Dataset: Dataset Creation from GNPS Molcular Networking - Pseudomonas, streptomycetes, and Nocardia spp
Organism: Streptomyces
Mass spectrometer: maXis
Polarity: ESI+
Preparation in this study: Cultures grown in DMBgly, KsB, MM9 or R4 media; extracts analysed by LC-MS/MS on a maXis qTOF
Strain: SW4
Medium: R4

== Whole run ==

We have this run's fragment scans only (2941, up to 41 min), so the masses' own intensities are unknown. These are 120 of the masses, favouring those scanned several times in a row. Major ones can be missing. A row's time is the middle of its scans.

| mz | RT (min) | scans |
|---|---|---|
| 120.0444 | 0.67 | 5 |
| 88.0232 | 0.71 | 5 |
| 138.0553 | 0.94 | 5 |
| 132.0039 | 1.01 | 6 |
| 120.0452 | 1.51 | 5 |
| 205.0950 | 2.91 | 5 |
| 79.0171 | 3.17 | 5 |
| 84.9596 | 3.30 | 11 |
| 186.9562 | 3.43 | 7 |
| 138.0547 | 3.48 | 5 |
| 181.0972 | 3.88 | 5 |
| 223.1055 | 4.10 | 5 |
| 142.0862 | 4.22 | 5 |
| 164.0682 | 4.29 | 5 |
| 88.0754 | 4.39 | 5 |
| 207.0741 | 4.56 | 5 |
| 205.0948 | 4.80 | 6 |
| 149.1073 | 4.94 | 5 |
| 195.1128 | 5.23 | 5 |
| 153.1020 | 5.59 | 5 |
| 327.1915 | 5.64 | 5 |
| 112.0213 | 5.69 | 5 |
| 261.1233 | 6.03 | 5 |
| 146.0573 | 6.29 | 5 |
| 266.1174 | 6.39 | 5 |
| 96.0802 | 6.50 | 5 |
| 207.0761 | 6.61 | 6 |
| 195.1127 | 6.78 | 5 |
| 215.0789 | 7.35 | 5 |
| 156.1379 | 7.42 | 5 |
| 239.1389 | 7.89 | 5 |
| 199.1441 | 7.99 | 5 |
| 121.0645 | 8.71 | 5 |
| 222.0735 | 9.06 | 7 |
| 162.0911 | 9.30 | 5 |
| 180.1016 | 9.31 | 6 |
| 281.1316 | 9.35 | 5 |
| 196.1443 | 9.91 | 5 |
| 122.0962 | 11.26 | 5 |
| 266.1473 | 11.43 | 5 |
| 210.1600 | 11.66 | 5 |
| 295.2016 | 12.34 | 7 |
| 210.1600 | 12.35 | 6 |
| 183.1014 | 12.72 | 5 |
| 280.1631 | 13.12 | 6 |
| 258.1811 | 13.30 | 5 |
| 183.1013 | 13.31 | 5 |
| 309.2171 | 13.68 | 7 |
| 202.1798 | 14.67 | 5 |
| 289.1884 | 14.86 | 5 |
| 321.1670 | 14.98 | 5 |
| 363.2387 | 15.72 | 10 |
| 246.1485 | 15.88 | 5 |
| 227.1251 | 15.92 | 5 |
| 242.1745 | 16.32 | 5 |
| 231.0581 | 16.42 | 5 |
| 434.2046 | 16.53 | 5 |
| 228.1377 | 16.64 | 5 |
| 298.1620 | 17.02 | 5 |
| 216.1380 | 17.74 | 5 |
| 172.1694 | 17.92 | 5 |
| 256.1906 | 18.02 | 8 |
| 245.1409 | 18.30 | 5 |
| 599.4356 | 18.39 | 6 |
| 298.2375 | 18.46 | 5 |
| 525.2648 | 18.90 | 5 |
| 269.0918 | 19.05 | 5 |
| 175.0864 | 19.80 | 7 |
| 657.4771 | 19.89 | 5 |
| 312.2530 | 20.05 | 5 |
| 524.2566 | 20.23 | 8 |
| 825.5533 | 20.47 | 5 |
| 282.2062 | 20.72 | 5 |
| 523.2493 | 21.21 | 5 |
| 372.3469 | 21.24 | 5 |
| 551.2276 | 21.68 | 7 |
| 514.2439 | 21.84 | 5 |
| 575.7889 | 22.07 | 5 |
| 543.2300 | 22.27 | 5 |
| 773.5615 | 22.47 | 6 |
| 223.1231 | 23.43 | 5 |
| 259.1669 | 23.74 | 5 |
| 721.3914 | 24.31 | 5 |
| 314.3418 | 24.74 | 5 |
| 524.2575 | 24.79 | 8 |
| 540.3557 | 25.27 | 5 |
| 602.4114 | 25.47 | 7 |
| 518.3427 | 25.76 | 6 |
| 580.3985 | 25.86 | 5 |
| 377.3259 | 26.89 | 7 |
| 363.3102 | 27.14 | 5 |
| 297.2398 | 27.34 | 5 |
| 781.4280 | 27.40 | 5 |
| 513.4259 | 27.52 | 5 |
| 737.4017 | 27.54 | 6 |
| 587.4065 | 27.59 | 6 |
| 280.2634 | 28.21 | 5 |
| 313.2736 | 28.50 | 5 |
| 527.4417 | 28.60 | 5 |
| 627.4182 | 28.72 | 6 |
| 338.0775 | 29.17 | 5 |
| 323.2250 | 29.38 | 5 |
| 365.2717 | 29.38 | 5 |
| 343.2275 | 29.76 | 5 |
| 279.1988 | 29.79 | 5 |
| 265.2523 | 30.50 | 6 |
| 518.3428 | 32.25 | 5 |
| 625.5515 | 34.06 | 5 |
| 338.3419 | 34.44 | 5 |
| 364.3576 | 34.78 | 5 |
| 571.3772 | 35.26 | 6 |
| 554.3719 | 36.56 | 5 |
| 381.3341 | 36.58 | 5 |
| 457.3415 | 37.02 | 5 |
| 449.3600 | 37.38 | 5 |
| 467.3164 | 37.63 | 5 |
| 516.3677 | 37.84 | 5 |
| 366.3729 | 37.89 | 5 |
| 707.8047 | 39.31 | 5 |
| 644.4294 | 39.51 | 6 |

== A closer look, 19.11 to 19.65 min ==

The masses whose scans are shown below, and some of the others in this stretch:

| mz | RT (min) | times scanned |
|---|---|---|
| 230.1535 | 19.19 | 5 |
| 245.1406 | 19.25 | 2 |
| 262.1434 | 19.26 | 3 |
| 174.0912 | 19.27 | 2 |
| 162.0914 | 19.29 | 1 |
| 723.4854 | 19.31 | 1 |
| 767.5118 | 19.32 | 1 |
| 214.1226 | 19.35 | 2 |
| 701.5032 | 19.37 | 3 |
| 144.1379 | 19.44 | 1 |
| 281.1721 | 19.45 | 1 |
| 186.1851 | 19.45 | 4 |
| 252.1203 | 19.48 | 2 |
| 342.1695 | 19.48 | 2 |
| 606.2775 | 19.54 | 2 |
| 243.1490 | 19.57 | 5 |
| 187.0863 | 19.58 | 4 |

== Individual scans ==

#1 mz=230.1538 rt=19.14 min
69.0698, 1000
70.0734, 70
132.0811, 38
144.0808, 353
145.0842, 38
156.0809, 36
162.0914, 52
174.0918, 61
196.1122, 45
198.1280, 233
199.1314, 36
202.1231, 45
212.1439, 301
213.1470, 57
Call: Tentatively 6-prenyltryptophol, CC(C)=CCc1ccc2c(CCO)c[nH]c2c1 or a related isomer (C15H19NO, [M+H]+). Likely class: Indoles and derivatives.
Structure candidates for C15H19NO [M+H]+, most likely first: 6-prenyltryptophol, CC(C)=CCc1ccc2c(CCO)c[nH]c2c1, p=11%; 5-Prenyltryptophol, CC(C)=CCc1ccc2[nH]cc(CCO)c2c1, p=9%; other, p=80%
Fragment ions: 212.1439 C15H18N+ (H2O lost); 202.1231 C13H16NO+ (C2H4 lost); 198.1280 C14H16N+ (CH4O lost); 196.1122 C14H14N+; 174.0918 C11H12NO+ (C4H8 lost); 162.0914 C10H12NO+ (C5H8 lost); 144.0808 C10H10N+ (C5H10O lost); 69.0698 C5H9+

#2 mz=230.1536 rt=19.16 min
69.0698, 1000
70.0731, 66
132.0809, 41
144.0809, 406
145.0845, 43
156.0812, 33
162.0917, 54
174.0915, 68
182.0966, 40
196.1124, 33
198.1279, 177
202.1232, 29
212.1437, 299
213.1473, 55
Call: Tentatively 6-prenyltryptophol, CC(C)=CCc1ccc2c(CCO)c[nH]c2c1 or a related isomer (C15H19NO, [M+H]+). Likely class: Indoles and derivatives.
Structure candidates for C15H19NO [M+H]+, most likely first: 6-prenyltryptophol, CC(C)=CCc1ccc2c(CCO)c[nH]c2c1, p=11%; 5-Prenyltryptophol, CC(C)=CCc1ccc2[nH]cc(CCO)c2c1, p=9%; other, p=80%
Fragment ions: 212.1437 C15H18N+ (H2O lost); 198.1279 C14H16N+ (CH4O lost); 174.0915 C11H12NO+ (C4H8 lost); 162.0917 C10H12NO+ (C5H8 lost); 144.0809 C10H10N+ (C5H10O lost); 132.0809 C9H10N+ (C6H10O lost); 69.0698 C5H9+

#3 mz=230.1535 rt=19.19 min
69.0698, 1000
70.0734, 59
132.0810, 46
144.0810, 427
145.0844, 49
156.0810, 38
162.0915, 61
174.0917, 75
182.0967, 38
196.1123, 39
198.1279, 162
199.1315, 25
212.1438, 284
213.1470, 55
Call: Tentatively 6-prenyltryptophol, CC(C)=CCc1ccc2c(CCO)c[nH]c2c1 or a related isomer (C15H19NO, [M+H]+). Likely class: Indoles and derivatives.
Structure candidates for C15H19NO [M+H]+, most likely first: 6-prenyltryptophol, CC(C)=CCc1ccc2c(CCO)c[nH]c2c1, p=11%; 5-Prenyltryptophol, CC(C)=CCc1ccc2[nH]cc(CCO)c2c1, p=9%; other, p=80%
Fragment ions: 212.1438 C15H18N+ (H2O lost); 198.1279 C14H16N+ (CH4O lost); 174.0917 C11H12NO+ (C4H8 lost); 162.0915 C10H12NO+ (C5H8 lost); 144.0810 C10H10N+ (C5H10O lost); 132.0810 C9H10N+ (C6H10O lost); 69.0698 C5H9+

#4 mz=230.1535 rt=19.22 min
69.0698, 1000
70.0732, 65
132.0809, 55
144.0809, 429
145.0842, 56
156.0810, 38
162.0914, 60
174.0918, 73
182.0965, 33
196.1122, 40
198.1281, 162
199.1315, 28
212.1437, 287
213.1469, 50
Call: Tentatively 6-prenyltryptophol, CC(C)=CCc1ccc2c(CCO)c[nH]c2c1 or a related isomer (C15H19NO, [M+H]+). Likely class: Indoles and derivatives.
Structure candidates for C15H19NO [M+H]+, most likely first: 6-prenyltryptophol, CC(C)=CCc1ccc2c(CCO)c[nH]c2c1, p=11%; 5-Prenyltryptophol, CC(C)=CCc1ccc2[nH]cc(CCO)c2c1, p=9%; other, p=80%
Fragment ions: 212.1437 C15H18N+ (H2O lost); 198.1281 C14H16N+ (CH4O lost); 196.1122 C14H14N+; 174.0918 C11H12NO+ (C4H8 lost); 162.0914 C10H12NO+ (C5H8 lost); 144.0809 C10H10N+ (C5H10O lost); 132.0809 C9H10N+ (C6H10O lost); 69.0698 C5H9+

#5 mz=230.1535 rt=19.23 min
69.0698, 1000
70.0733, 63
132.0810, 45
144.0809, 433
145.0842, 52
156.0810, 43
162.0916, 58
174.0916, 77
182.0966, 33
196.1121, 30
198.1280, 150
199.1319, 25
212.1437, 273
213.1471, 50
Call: Tentatively 6-prenyltryptophol, CC(C)=CCc1ccc2c(CCO)c[nH]c2c1 or a related isomer (C15H19NO, [M+H]+). Likely class: Indoles and derivatives.
Structure candidates for C15H19NO [M+H]+, most likely first: 6-prenyltryptophol, CC(C)=CCc1ccc2c(CCO)c[nH]c2c1, p=11%; 5-Prenyltryptophol, CC(C)=CCc1ccc2[nH]cc(CCO)c2c1, p=9%; other, p=80%
Fragment ions: 212.1437 C15H18N+ (H2O lost); 198.1280 C14H16N+ (CH4O lost); 174.0916 C11H12NO+ (C4H8 lost); 162.0916 C10H12NO+ (C5H8 lost); 156.0810 C11H10N+ (C4H10O lost); 144.0809 C10H10N+ (C5H10O lost); 132.0810 C9H10N+ (C6H10O lost); 69.0698 C5H9+

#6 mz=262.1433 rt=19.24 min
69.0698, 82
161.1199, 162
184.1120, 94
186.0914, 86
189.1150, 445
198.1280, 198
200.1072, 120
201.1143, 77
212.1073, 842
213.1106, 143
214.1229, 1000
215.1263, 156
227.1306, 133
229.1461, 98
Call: Ion C15H20NO3+, likely [M+H]+ of C15H19NO3; structure open.
Fragment ions: 227.1306 C15H17NO+•; 214.1229 C14H16NO+ (CH4O2 lost); 212.1073 C14H14NO+; 200.1072 C13H14NO+ (C2H6O2 lost); 198.1280 C14H16N+ (CH2O2 + H2O lost); 189.1150 C12H15NO+•; 186.0914 C12H12NO+ (C3H8O2 lost); 184.1120 C13H14N+ (C2H6O3 lost); 161.1199 C11H15N+•; 69.0698 C5H9+

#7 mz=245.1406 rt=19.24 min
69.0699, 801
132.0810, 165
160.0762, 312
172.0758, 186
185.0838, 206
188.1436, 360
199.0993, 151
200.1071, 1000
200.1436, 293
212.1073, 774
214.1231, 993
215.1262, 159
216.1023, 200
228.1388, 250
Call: Precursor loses C2H6O to 199.0993. Small ions: 132.0810 C9H10N+, 69.0699 C5H9+. Formula: undetermined. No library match.

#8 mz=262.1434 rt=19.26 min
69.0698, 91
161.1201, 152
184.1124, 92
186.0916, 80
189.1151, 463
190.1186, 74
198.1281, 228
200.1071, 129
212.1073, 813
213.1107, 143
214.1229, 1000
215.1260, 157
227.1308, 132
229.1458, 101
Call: Ion C15H20NO3+, likely [M+H]+ of C15H19NO3; structure open.
Fragment ions: 227.1308 C15H17NO+•; 214.1229 C14H16NO+ (CH4O2 lost); 212.1073 C14H14NO+; 200.1071 C13H14NO+ (C2H6O2 lost); 198.1281 C14H16N+ (CH2O2 + H2O lost); 189.1151 C12H15NO+•; 186.0916 C12H12NO+ (C3H8O2 lost); 184.1124 C13H14N+ (C2H6O3 lost); 161.1201 C11H15N+•; 69.0698 C5H9+

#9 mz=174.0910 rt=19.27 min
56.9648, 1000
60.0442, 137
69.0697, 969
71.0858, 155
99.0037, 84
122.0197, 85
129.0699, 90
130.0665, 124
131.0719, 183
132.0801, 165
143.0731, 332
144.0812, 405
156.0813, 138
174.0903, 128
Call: Ion C11H12NO+, likely [M+H]+ of C11H11NO; structure open.
Fragment ions: 174.0903 C11H12NO+ precursor; 156.0813 C11H10N+ (H2O lost); 144.0812 C10H10N+ (CH2O lost); 143.0731 C10H9N+•; 132.0801 C9H10N+ (C2H2O lost); 129.0699 C10H9+ (CH3NO lost); 69.0697 C5H9+; 60.0442 C2H6NO+

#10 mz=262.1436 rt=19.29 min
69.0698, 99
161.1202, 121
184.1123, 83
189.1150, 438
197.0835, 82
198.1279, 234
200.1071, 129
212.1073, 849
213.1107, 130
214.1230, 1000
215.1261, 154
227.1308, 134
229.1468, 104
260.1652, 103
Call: Ion C15H20NO3+, likely [M+H]+ of C15H19NO3; structure open.
Fragment ions: 227.1308 C15H17NO+•; 214.1230 C14H16NO+ (CH4O2 lost); 212.1073 C14H14NO+; 200.1071 C13H14NO+ (C2H6O2 lost); 198.1279 C14H16N+ (CH2O2 + H2O lost); 189.1150 C12H15NO+•; 184.1123 C13H14N+ (C2H6O3 lost); 161.1202 C11H15N+•; 69.0698 C5H9+

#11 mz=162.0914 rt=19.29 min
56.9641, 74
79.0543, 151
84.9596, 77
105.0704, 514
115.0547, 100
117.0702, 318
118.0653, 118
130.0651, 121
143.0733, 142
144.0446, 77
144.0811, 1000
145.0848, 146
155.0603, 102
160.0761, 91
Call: Ion C10H12NO+, likely [M+H]+ of C10H11NO; structure open.
Structure candidates for C10H11NO [M+H]+, most likely first: Indole-3-ethanol, OCCc1c[nH]c2ccccc12, p=32%; Dereplicator Identification - Pediculine, CC1C=C(CO)c2ccncc21, p=11%; other, p=57%
Fragment ions: 144.0811 C10H10N+ (H2O lost); 143.0733 C10H9N+•; 130.0651 C9H8N+ (CH4O lost); 118.0653 C8H8N+ (C2H4O lost); 117.0702 C9H9+ (CH3NO lost); 115.0547 C9H7+ (CH5NO lost); 105.0704 C8H9+ (C2H3NO lost); 79.0543 C6H7+ (C4H5NO lost)

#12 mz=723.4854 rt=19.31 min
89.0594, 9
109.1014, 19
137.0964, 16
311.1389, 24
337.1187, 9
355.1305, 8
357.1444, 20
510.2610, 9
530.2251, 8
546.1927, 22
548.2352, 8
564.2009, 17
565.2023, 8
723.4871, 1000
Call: Ion formula probably C35H72NaO13+. This ion alone may not settle the call.

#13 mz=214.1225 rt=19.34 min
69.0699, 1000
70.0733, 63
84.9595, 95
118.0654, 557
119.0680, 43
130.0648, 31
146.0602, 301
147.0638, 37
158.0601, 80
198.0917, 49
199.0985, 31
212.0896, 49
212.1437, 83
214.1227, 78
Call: Ion formula C14H16NO+; adduct and structure open. Likely class: Indoles and derivatives.
Fragment ions: 214.1227 C14H16NO+ precursor; 198.0917 C13H12NO+ (CH4 lost); 158.0601 C10H8NO+ (C4H8 lost); 146.0602 C9H8NO+ (C5H8 lost); 118.0654 C8H8N+ (C6H8O lost); 69.0699 C5H9+

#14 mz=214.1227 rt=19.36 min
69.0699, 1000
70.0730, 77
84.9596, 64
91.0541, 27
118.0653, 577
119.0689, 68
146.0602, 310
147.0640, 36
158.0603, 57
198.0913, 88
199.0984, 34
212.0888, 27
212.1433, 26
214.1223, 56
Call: Ion formula C14H16NO+; adduct and structure open. Likely class: Indoles and derivatives.
Fragment ions: 214.1223 C14H16NO+ precursor; 198.0913 C13H12NO+ (CH4 lost); 158.0603 C10H8NO+ (C4H8 lost); 146.0602 C9H8NO+ (C5H8 lost); 118.0653 C8H8N+ (C6H8O lost); 69.0699 C5H9+

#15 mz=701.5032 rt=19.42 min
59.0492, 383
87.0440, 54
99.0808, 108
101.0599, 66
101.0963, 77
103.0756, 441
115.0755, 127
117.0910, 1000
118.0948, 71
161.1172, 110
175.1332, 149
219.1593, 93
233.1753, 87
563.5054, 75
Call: Ion C35H73O13+, likely [M+H]+ of C35H72O13; structure open.
Structure candidates for C35H72O13 [M+H]+, most likely first: CC(O)COC(C)COC(C)COC(C)COC(C)COC(C)COC(C)COC(C)COC(C)COC(C)COC(C)COCCO (in silico), p=13%; CC(CO)OCC(C)OCC(C)OCC(C)OCC(C)OCC(C)OCC(C)OCC(C)OCC(C)OCC(C)OCC(C)OCCO (in silico), p=8%; other, p=79%
Fragment ions: 233.1753 C12H25O4+; 219.1593 C11H23O4+; 175.1332 C9H19O3+; 161.1172 C8H17O3+; 117.0910 C6H13O2+; 115.0755 C6H11O2+; 103.0756 C5H11O2+; 101.0963 C6H13O+; 101.0599 C5H9O2+; 99.0808 C6H11O+; 87.0440 C4H7O2+; 59.0492 C3H7O+

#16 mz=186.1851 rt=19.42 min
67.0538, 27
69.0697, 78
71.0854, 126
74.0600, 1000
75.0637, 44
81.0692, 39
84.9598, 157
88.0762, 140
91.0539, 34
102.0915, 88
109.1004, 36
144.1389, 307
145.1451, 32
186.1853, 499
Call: Ion C11H24NO+, likely [M+H]+ of C11H23NO; structure open.
Fragment ions: 186.1853 C11H24NO+ precursor; 144.1389 C8H18NO+ (C3H6 lost); 102.0915 C5H12NO+ (C6H12 lost); 88.0762 C4H10NO+ (C7H14 lost); 74.0600 C3H8NO+; 71.0854 C5H11+; 69.0697 C5H9+

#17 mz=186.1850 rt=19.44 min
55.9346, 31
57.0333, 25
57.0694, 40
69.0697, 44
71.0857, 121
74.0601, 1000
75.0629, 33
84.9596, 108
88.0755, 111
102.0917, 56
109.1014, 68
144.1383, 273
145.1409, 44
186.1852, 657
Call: Ion C11H24NO+, likely [M+H]+ of C11H23NO; structure open.
Fragment ions: 186.1852 C11H24NO+ precursor; 144.1383 C8H18NO+ (C3H6 lost); 109.1014 C8H13+; 102.0917 C5H12NO+ (C6H12 lost); 88.0755 C4H10NO+ (C7H14 lost); 74.0601 C3H8NO+; 71.0857 C5H11+; 69.0697 C5H9+; 57.0694 C4H9+

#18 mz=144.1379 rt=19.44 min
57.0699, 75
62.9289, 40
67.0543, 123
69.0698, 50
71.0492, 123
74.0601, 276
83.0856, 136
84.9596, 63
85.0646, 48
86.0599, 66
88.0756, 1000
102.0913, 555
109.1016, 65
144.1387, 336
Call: Ion formula C8H18NO+; adduct and structure open. Likely class: Fatty Acyls.
Fragment ions: 144.1387 C8H18NO+ precursor; 109.1016 C8H13+ (H2O + NH3 lost); 102.0913 C5H12NO+ (C3H6 lost); 88.0756 C4H10NO+ (C4H8 lost); 86.0599 C4H8NO+ (C4H10 lost); 85.0646 C5H9O+ (C3H9N lost); 83.0856 C6H11+ (C2H7NO lost); 74.0601 C3H8NO+ (C5H10 lost); 71.0492 C4H7O+ (C4H11N lost); 69.0698 C5H9+ (C3H9NO lost); 67.0543 C5H7+; 57.0699 C4H9+ (C4H9NO lost)

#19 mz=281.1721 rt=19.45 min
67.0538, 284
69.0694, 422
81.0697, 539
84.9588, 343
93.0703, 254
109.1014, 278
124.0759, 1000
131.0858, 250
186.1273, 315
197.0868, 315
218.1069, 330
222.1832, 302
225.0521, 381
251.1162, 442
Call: Ion formula probably C14H26NaO4+. The call may need more than this one scan. Much of the strong signal is not assigned to this ion.

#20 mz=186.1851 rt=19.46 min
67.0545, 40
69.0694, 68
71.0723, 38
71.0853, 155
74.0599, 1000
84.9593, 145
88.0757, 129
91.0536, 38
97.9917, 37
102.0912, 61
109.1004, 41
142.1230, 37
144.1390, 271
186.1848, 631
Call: Ion C11H24NO+, likely [M+H]+ of C11H23NO; structure open.
Fragment ions: 186.1848 C11H24NO+ precursor; 144.1390 C8H18NO+ (C3H6 lost); 109.1004 C8H13+; 102.0912 C5H12NO+ (C6H12 lost); 88.0757 C4H10NO+ (C7H14 lost); 74.0599 C3H8NO+; 71.0853 C5H11+; 69.0694 C5H9+; 67.0545 C5H7+

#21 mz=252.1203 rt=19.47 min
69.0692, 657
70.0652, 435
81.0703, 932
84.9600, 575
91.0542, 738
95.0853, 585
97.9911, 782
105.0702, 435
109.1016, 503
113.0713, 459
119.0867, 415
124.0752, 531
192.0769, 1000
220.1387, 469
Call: Small ions: 113.0713 C5H9N2O+, 109.1016 C8H13+, 95.0853 C7H11+, 81.0703 C6H9+, 70.0652 C4H8N+. Formula: undetermined. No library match.

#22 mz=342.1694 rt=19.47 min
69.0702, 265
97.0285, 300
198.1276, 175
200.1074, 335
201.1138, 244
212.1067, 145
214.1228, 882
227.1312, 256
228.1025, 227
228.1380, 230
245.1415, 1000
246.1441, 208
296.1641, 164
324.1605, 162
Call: Ion formula C20H24NO4+; adduct and structure open.
Fragment ions: 324.1605 C20H22NO3+ (H2O lost); 296.1641 C19H22NO2+ (CH2O2 lost); 245.1415 C15H19NO2+•; 228.1380 C15H18NO+; 228.1025 C14H14NO2+; 227.1312 C15H17NO+•; 214.1228 C14H16NO+; 212.1067 C14H14NO+; 200.1074 C13H14NO+; 198.1276 C14H16N+; 97.0285 C5H5O2+; 69.0702 C5H9+

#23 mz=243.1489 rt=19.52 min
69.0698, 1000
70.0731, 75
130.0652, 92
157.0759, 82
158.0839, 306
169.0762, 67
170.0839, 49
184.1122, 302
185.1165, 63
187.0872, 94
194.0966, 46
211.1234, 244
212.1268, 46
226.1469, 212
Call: Ion C15H19N2O+, likely [M+H]+ of C15H18N2O; structure open.
Structure candidates for C15H18N2O [M+H]+, most likely first: CC(C)=CCc1ccc2c(CC=NO)c[nH]c2c1, p=34%; other, p=66%
Fragment ions: 226.1469 C15H18N2+•; 211.1234 C14H15N2+ (CH4O lost); 194.0966 C14H12N+; 187.0872 C11H11N2O+ (C4H8 lost); 184.1122 C13H14N+ (C2H5NO lost); 169.0762 C11H9N2+ (C4H10O lost); 158.0839 C10H10N2+•; 157.0759 C10H9N2+ (C5H10O lost); 130.0652 C9H8N+; 69.0698 C5H9+

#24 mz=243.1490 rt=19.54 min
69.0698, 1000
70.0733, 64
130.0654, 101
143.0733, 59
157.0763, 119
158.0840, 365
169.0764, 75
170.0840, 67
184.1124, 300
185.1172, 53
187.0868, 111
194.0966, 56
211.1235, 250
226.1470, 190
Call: Ion C15H19N2O+, likely [M+H]+ of C15H18N2O; structure open.
Structure candidates for C15H18N2O [M+H]+, most likely first: CC(C)=CCc1ccc2c(CC=NO)c[nH]c2c1, p=34%; other, p=66%
Fragment ions: 226.1470 C15H18N2+•; 211.1235 C14H15N2+ (CH4O lost); 194.0966 C14H12N+; 187.0868 C11H11N2O+ (C4H8 lost); 184.1124 C13H14N+ (C2H5NO lost); 169.0764 C11H9N2+ (C4H10O lost); 158.0840 C10H10N2+•; 157.0763 C10H9N2+ (C5H10O lost); 130.0654 C9H8N+; 69.0698 C5H9+

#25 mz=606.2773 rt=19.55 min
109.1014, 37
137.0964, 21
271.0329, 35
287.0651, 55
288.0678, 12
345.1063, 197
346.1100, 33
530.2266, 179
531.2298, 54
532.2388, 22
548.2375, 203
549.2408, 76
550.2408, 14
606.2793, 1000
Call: Ion C31H41N3NaO8+, likely [M+Na]+ of C31H41N3O8; structure open.
Fragment ions: 606.2793 C31H41N3NaO8+ precursor; 548.2375 C28H35N3NaO7+ (C3H6O lost); 530.2266 C28H33N3NaO6+ (C3H8O2 lost); 345.1063 C15H18N2NaO6+; 287.0651 C12H12N2NaO5+; 271.0329 C11H8N2NaO5+; 137.0964 C9H13O+; 109.1014 C8H13+

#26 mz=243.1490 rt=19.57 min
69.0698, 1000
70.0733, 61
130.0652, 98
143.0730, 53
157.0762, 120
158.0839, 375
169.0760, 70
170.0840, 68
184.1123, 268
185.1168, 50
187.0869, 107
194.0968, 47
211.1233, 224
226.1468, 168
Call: Ion C15H19N2O+, likely [M+H]+ of C15H18N2O; structure open.
Structure candidates for C15H18N2O [M+H]+, most likely first: CC(C)=CCc1ccc2c(CC=NO)c[nH]c2c1, p=34%; other, p=66%
Fragment ions: 226.1468 C15H18N2+•; 211.1233 C14H15N2+ (CH4O lost); 194.0968 C14H12N+; 187.0869 C11H11N2O+ (C4H8 lost); 184.1123 C13H14N+ (C2H5NO lost); 169.0760 C11H9N2+ (C4H10O lost); 158.0839 C10H10N2+•; 157.0762 C10H9N2+ (C5H10O lost); 130.0652 C9H8N+; 69.0698 C5H9+

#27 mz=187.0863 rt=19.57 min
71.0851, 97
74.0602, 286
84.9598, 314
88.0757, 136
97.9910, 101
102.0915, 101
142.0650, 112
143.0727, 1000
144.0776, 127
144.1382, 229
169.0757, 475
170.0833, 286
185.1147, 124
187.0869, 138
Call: Ion C11H11N2O+, likely [M+H]+ of C11H10N2O; structure open.
Fragment ions: 187.0869 C11H11N2O+ precursor; 170.0833 C11H10N2+•; 169.0757 C11H9N2+ (H2O lost); 143.0727 C10H9N+•; 142.0650 C10H8N+ (CH3NO lost)

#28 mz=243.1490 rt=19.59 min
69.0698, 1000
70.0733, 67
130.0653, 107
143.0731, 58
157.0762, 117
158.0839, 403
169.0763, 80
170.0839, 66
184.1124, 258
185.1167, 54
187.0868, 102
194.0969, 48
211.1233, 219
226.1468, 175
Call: Ion C15H19N2O+, likely [M+H]+ of C15H18N2O; structure open.
Structure candidates for C15H18N2O [M+H]+, most likely first: CC(C)=CCc1ccc2c(CC=NO)c[nH]c2c1, p=34%; other, p=66%
Fragment ions: 226.1468 C15H18N2+•; 211.1233 C14H15N2+ (CH4O lost); 194.0969 C14H12N+; 187.0868 C11H11N2O+ (C4H8 lost); 184.1124 C13H14N+ (C2H5NO lost); 169.0763 C11H9N2+ (C4H10O lost); 158.0839 C10H10N2+•; 157.0762 C10H9N2+ (C5H10O lost); 130.0653 C9H8N+; 69.0698 C5H9+

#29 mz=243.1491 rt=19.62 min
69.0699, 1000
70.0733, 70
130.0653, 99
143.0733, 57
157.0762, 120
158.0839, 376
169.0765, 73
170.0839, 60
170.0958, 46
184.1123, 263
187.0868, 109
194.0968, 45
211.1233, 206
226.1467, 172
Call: Ion C15H19N2O+, likely [M+H]+ of C15H18N2O; structure open.
Structure candidates for C15H18N2O [M+H]+, most likely first: CC(C)=CCc1ccc2c(CC=NO)c[nH]c2c1, p=34%; other, p=66%
Fragment ions: 226.1467 C15H18N2+•; 211.1233 C14H15N2+ (CH4O lost); 194.0968 C14H12N+; 187.0868 C11H11N2O+ (C4H8 lost); 184.1123 C13H14N+ (C2H5NO lost); 170.0958 C12H12N+ (C3H7NO lost); 169.0765 C11H9N2+ (C4H10O lost); 158.0839 C10H10N2+•; 157.0762 C10H9N2+ (C5H10O lost); 130.0653 C9H8N+; 69.0699 C5H9+

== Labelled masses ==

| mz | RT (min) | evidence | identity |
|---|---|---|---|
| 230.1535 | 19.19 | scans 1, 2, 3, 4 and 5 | tentatively 6-prenyltryptophol or an isomer, C15H19NO [M+H]+ |
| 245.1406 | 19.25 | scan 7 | unassigned |
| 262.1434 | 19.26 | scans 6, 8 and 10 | probably C15H19NO3 [M+H]+ |
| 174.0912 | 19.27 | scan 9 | probably C11H11NO [M+H]+ |
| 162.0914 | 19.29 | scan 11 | probably C10H11NO [M+H]+ |
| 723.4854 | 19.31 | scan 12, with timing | probably [M+Na]+ of the molecule that gives 701.5032 (C35H72O13) |
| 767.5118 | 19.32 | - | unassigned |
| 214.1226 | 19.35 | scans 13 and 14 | C14H16NO+ |
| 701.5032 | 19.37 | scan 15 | probably C35H72O13 [M+H]+ |
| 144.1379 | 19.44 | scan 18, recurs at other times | C8H18NO+ (perhaps background, or a peak's tail) |
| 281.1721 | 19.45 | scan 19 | tentatively C14H26NaO4+ (the spectrum may be mixed) |
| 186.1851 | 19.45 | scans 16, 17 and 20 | probably C11H23NO [M+H]+ |
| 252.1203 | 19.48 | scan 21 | unassigned |
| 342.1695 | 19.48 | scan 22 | C20H24NO4+ |
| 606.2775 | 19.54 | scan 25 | probably C31H41N3O8 [M+Na]+ |
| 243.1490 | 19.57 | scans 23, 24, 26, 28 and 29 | probably C15H18N2O [M+H]+ |
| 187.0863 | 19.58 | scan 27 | probably C11H10N2O [M+H]+ |

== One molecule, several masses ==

- At 19.37 min, 2 masses probably come from one molecule, C35H72O13: 701.5032 [M+H]+ and 723.4854 [M+Na]+.